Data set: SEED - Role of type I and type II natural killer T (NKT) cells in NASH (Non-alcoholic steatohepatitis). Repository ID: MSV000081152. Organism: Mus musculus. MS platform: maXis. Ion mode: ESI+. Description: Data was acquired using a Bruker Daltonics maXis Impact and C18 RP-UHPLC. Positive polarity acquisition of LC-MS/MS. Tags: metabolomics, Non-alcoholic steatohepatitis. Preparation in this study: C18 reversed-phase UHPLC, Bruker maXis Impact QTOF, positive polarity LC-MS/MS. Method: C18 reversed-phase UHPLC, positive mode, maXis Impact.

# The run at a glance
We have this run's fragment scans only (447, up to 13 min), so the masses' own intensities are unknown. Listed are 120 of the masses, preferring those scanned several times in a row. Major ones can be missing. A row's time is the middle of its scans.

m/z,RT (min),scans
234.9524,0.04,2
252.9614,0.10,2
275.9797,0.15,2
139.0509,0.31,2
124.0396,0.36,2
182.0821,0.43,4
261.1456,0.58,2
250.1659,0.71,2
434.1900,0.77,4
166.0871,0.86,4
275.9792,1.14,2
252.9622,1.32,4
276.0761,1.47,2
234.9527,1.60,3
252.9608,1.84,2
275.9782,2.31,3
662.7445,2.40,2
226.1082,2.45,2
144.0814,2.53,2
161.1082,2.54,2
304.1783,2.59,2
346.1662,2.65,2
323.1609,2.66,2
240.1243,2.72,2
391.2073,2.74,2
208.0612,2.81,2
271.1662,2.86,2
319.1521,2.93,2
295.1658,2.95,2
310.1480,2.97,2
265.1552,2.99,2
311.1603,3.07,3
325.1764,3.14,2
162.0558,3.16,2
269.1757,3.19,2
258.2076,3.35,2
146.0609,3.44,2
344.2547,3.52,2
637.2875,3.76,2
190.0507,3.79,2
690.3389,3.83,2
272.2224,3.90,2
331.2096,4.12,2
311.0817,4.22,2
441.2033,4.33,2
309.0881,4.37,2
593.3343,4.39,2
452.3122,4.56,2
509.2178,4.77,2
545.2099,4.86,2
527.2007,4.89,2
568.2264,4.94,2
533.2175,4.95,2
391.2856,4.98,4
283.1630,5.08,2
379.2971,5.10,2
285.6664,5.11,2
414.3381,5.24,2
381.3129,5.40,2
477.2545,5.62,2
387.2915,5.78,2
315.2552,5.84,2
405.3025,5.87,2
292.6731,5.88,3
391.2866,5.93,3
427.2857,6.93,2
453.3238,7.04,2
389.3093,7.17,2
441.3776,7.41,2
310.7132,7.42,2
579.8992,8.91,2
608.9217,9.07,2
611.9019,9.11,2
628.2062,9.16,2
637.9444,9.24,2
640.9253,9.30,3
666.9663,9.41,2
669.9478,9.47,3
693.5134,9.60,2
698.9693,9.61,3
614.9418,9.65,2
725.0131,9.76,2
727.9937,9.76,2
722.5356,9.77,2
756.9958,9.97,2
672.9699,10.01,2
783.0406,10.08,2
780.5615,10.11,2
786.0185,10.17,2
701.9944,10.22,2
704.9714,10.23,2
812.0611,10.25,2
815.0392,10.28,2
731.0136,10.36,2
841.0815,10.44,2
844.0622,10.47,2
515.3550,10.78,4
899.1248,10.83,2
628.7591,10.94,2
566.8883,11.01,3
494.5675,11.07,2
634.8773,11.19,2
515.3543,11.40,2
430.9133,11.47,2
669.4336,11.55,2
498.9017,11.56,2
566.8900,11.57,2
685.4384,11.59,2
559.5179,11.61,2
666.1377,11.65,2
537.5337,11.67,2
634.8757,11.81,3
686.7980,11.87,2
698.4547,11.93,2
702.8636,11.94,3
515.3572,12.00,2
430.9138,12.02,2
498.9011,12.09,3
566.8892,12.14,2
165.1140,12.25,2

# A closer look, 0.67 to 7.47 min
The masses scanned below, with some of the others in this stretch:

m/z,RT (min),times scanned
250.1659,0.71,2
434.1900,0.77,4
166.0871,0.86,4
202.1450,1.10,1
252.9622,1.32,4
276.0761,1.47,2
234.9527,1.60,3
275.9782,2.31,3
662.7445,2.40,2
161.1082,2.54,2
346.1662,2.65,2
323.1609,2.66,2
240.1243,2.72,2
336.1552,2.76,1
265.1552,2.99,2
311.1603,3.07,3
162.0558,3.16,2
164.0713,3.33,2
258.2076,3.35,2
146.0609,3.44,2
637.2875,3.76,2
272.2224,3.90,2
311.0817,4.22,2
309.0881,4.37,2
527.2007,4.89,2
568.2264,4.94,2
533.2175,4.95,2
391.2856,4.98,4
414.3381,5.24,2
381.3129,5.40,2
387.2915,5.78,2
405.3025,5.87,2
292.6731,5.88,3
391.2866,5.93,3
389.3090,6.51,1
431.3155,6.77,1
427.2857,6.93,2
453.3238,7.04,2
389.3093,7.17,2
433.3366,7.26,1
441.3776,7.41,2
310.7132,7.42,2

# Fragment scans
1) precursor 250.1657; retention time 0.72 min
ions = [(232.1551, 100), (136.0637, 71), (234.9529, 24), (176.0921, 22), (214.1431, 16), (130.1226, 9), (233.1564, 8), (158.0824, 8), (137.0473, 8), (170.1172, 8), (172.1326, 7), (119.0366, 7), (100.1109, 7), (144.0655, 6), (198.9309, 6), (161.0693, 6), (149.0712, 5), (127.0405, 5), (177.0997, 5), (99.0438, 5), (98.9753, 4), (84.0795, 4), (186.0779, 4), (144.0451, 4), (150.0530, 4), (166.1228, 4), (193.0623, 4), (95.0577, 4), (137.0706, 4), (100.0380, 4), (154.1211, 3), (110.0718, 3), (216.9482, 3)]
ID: Tentative composition C11H24NO5+.
Ranked candidates for C11H23NO5 [M+H]+: 3,4,5,6-tetrahydroxy-2-(pentylamino)hexanal, CCCCCNC(C=O)C(O)C(O)C(O)CO 0.40 | something else 0.60
Peak formulas, by exact mass: 99.0438 C5H7O2+ | 127.0405 C6H7O3+ | 130.1226 C7H16NO+ | 176.0921 C7H14NO4+ (loss of C4H10O) | 232.1551 C11H22NO4+ (loss of H2O)

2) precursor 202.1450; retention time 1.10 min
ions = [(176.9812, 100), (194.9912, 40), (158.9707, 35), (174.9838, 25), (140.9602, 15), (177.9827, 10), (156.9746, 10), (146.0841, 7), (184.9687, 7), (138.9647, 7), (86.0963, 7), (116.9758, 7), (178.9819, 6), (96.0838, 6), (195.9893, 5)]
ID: Tentative composition C10H20NO3+. This ion alone may not settle the call. Much of the strong signal is not assigned to this ion.

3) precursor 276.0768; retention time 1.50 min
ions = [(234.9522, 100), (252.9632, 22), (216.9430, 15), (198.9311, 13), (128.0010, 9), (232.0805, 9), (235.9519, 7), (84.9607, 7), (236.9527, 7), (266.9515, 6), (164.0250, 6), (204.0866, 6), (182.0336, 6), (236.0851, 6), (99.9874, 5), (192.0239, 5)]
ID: Likely metal adduct ion.

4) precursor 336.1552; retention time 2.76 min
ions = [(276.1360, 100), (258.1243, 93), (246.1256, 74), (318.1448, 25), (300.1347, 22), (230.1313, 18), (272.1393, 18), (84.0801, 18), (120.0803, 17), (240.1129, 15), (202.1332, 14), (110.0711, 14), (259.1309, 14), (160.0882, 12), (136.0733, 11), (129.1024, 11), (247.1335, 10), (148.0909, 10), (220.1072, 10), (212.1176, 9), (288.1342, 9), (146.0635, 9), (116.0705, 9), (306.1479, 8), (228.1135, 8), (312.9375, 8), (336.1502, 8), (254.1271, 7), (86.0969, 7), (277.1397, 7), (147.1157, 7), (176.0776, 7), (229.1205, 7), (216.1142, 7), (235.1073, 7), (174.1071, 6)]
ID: Ion C16H22N3O5+, likely [M+H]+ of C16H21N3O5; structure open.
Peak formulas, by exact mass: 86.0969 C5H12N+ | 110.0711 C5H8N3+ | 116.0705 C5H10NO2+ | 129.1024 C6H13N2O+ | 160.0882 C9H10N3+ | 216.1142 C12H14N3O+ | 228.1135 C13H14N3O+ | 229.1205 C10H17N2O4+ | 230.1313 C15H18O2+• | 235.1073 C12H15N2O3+ | 240.1129 C14H14N3O+ | 246.1256 C13H16N3O2+ (loss of C3H6O3) | 247.1335 C15H19O3+ (loss of CH3N3O2) | 258.1243 C14H16N3O2+ (loss of C2H6O3) | 259.1309 C11H19N2O5+ (loss of C5H3N) | 272.1393 C15H18N3O2+ (loss of CH2O2 + H2O) | 276.1360 C14H18N3O3+ (loss of C2H4O2) | 288.1342 C15H18N3O3+ (loss of CH4O2) | 300.1347 C16H18N3O3+ (loss of 2 H2O) | 306.1479 C15H20N3O4+ (loss of CH2O) | 318.1448 C16H20N3O4+ (loss of H2O)

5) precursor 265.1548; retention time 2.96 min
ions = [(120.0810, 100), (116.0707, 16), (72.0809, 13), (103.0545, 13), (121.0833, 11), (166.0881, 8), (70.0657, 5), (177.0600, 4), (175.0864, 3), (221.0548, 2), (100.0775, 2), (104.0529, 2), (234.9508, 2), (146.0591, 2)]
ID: Ion C14H21N2O3+, likely [M+H]+ of C14H20N2O3; structure open.
Ranked candidates for C14H20N2O3 [M+H]+: Valylphenylalanine, CC(C)C(N)C(=O)NC(Cc1ccccc1)C(=O)O 0.10 | something else 0.90
Peak formulas, by exact mass: 70.0657 C4H8N+ | 72.0809 C4H10N+ | 103.0545 C8H7+ | 116.0707 C5H10NO2+ | 120.0810 C8H10N+

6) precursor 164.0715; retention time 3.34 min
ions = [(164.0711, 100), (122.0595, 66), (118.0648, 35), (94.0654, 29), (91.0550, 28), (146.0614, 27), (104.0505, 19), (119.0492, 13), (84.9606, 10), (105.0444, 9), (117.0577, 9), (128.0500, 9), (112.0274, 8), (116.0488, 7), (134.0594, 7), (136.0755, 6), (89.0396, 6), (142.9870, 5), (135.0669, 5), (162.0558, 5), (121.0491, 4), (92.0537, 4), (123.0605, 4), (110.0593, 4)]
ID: Ion C9H10NO2+, likely [M+H]+ of C9H9NO2; structure open.
Ranked candidates for C9H9NO2 [M+H]+: O=C1CCc2cccc(O)c2N1 0.25 | 5-hydroxy-3,4-dihydro-2(1h)-quinolinone, O=C1CCc2c(O)cccc2N1 0.11 | O=C1CCc2cc(O)ccc2N1 0.06 | something else 0.58
Peak formulas, by exact mass: 89.0396 C7H5+ (loss of C2H5NO2) | 91.0550 C7H7+ (loss of C2H3NO2) | 94.0654 C6H8N+ (loss of C3H2O2) | 104.0505 C7H6N+ (loss of C2H4O2) | 117.0577 C8H7N+• | 118.0648 C8H8N+ (loss of CH2O2) | 119.0492 C8H7O+ (loss of CH3NO) | 128.0500 C9H6N+ (loss of 2 H2O) | 136.0755 C8H10NO+ (loss of CO) | 146.0614 C9H8NO+ (loss of H2O) | 164.0711 precursor

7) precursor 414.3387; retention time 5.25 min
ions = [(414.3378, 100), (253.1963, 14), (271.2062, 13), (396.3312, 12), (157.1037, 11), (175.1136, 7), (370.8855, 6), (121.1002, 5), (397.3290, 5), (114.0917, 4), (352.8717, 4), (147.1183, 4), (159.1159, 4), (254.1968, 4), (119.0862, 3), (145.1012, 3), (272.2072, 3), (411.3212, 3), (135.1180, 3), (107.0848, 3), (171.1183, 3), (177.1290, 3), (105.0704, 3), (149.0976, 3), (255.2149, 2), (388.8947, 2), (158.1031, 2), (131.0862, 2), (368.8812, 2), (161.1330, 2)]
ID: Fragments with one fitting formula: 171.1183 C13H15+, 161.1330 C12H17+, 149.0976 C10H13O+, 147.1183 C11H15+, 145.1012 C11H13+, 135.1180 C10H15+, 131.0862 C10H11+, 119.0862 C9H11+, 105.0704 C8H9+.

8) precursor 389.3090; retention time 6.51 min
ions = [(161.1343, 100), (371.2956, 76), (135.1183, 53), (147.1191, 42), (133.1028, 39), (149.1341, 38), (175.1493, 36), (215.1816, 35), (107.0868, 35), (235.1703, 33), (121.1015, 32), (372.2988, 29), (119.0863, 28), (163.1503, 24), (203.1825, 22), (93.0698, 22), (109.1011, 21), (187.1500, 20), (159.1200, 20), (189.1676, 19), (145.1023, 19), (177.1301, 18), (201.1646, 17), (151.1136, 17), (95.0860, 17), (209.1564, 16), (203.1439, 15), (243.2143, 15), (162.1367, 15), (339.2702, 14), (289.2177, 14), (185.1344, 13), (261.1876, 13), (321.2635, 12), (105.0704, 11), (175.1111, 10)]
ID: The ion is C25H41O3+.
Ranked candidates for C25H42O4 [M+H-H2O]+: Methyl Deoxycholate, COC(=O)CCC(C)C1CCC2C3CCC4CC(O)CCC4(C)C3CC(O)C12C 0.23 | COC1CCC2(C)C(CCC3C2CC(O)C2(C)C(C(C)CCC(=O)O)CCC32)C1 0.03 | something else 0.74
Peak formulas, by exact mass: 93.0698 C7H9+ | 95.0860 C7H11+ | 105.0704 C8H9+ | 107.0868 C8H11+ | 109.1011 C8H13+ | 119.0863 C9H11+ | 121.1015 C9H13+ | 135.1183 C10H15+ | 145.1023 C11H13+ | 149.1341 C11H17+ | 175.1493 C13H19+ | 185.1344 C14H17+ | 187.1500 C14H19+ | 201.1646 C15H21+ | 203.1439 C14H19O+ | 215.1816 C16H23+ | 235.1703 C15H23O2+ | 261.1876 C17H25O2+ | 289.2177 C19H29O2+ | 339.2702 C24H35O+ | 371.2956 C25H39O2+ (loss of H2O)

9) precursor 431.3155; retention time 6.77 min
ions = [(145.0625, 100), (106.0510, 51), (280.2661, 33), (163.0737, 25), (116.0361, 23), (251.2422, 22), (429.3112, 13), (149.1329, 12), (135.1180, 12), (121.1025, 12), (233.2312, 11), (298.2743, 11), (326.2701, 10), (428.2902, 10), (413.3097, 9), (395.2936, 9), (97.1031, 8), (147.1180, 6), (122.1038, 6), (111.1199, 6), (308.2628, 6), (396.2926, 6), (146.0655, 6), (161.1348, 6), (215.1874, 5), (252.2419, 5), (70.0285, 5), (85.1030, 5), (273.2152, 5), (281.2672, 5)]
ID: Fragments with one fitting formula: 149.1329 C11H17+, 147.1180 C11H15+, 135.1180 C10H15+, 121.1025 C9H13+, 106.0510 C3H8NO3+, 70.0285 C3H4NO+.

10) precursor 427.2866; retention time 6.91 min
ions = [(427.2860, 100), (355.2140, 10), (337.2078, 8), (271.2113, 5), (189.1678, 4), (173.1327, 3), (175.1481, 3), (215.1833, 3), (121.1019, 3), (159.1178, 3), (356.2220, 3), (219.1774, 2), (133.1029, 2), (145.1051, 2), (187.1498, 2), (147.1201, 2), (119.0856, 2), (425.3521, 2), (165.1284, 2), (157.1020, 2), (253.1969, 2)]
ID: Tentative composition C27H39O4+.

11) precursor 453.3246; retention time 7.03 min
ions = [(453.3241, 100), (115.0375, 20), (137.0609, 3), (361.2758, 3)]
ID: Tentative composition C26H45O6+. A better scan would help confirm this.

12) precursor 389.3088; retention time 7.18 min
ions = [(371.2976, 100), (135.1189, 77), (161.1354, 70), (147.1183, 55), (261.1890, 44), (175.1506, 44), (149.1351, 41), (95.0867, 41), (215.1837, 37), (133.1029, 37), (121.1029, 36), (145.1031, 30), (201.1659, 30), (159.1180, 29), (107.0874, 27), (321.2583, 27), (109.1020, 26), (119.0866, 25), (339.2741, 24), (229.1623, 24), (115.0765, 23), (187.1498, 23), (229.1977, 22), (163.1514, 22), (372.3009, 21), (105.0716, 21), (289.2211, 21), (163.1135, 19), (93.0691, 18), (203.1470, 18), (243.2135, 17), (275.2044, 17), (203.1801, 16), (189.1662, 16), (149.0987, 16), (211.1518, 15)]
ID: Tentative composition C25H41O3+. A better scan would help confirm this. Much of the strong signal is not assigned to this ion.

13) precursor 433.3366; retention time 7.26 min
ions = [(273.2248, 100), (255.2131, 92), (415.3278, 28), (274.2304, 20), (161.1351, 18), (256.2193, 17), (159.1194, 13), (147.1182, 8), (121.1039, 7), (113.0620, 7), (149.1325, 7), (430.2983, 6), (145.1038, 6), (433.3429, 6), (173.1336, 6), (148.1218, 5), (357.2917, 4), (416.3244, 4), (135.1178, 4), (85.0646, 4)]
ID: Fragments with one fitting formula: 173.1336 C13H17+, 149.1325 C11H17+, 147.1182 C11H15+.

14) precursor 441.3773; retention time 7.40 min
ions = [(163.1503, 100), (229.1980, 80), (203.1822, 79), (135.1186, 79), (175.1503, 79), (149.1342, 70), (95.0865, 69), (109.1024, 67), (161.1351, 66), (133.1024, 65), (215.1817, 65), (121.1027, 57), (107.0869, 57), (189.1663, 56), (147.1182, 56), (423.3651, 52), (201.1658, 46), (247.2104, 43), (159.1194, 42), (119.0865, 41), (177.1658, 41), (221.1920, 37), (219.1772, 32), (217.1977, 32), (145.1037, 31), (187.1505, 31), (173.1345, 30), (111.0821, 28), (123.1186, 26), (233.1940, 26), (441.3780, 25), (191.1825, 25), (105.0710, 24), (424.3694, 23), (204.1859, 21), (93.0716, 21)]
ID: Tentative composition C30H49O2+. A better scan would help confirm this. Much of the strong signal is not assigned to this ion.

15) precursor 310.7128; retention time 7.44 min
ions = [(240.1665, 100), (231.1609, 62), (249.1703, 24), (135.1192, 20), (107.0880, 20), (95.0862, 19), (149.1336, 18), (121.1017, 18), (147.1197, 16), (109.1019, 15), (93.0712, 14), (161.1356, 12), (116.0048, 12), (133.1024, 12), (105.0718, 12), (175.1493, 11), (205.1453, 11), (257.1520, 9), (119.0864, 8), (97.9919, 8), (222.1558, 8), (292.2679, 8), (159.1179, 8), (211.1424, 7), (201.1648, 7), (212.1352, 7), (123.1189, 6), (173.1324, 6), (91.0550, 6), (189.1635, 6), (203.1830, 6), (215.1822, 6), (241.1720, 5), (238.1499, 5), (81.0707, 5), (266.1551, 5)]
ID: Fragments with one fitting formula: 109.1019 C8H13+, 95.0862 C7H11+, 93.0712 C7H9+, 91.0550 C7H7+, 81.0707 C6H9+.

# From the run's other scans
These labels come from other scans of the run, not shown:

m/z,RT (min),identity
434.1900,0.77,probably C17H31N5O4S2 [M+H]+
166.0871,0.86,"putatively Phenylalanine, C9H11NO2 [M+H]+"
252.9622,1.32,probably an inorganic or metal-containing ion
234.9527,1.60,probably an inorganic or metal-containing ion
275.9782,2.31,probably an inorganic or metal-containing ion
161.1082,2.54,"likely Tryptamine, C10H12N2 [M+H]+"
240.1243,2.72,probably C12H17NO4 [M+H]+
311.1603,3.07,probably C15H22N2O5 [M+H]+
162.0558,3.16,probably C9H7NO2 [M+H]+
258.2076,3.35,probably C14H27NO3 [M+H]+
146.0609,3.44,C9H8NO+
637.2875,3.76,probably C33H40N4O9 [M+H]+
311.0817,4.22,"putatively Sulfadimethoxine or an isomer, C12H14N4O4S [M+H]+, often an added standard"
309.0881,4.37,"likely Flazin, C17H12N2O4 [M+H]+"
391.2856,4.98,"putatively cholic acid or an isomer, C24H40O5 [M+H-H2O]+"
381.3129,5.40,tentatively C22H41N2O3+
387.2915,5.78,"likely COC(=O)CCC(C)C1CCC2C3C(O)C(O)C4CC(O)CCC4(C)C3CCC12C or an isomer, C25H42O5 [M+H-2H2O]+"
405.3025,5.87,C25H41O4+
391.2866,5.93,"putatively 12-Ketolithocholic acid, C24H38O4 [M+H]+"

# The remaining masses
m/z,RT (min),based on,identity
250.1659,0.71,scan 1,tentatively C11H24NO5+
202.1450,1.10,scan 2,tentatively C10H20NO3+ (the spectrum may be mixed)
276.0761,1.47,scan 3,probably a metal adduct ion
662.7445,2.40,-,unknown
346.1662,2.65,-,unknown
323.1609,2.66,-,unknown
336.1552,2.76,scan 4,probably C16H21N3O5 [M+H]+
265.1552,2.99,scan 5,probably C14H20N2O3 [M+H]+
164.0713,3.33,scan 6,probably C9H9NO2 [M+H]+
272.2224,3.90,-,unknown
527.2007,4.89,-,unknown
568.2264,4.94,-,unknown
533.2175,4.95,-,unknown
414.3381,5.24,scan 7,unknown
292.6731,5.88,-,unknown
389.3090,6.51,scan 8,C25H41O3+
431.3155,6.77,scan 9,unknown
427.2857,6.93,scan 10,tentatively C27H39O4+
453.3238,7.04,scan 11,tentatively C26H45O6+
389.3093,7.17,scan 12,tentatively C25H41O3+ (the spectrum may be mixed)
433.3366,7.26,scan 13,unknown
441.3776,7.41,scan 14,tentatively C30H49O2+ (the spectrum may be mixed)
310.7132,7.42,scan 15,unknown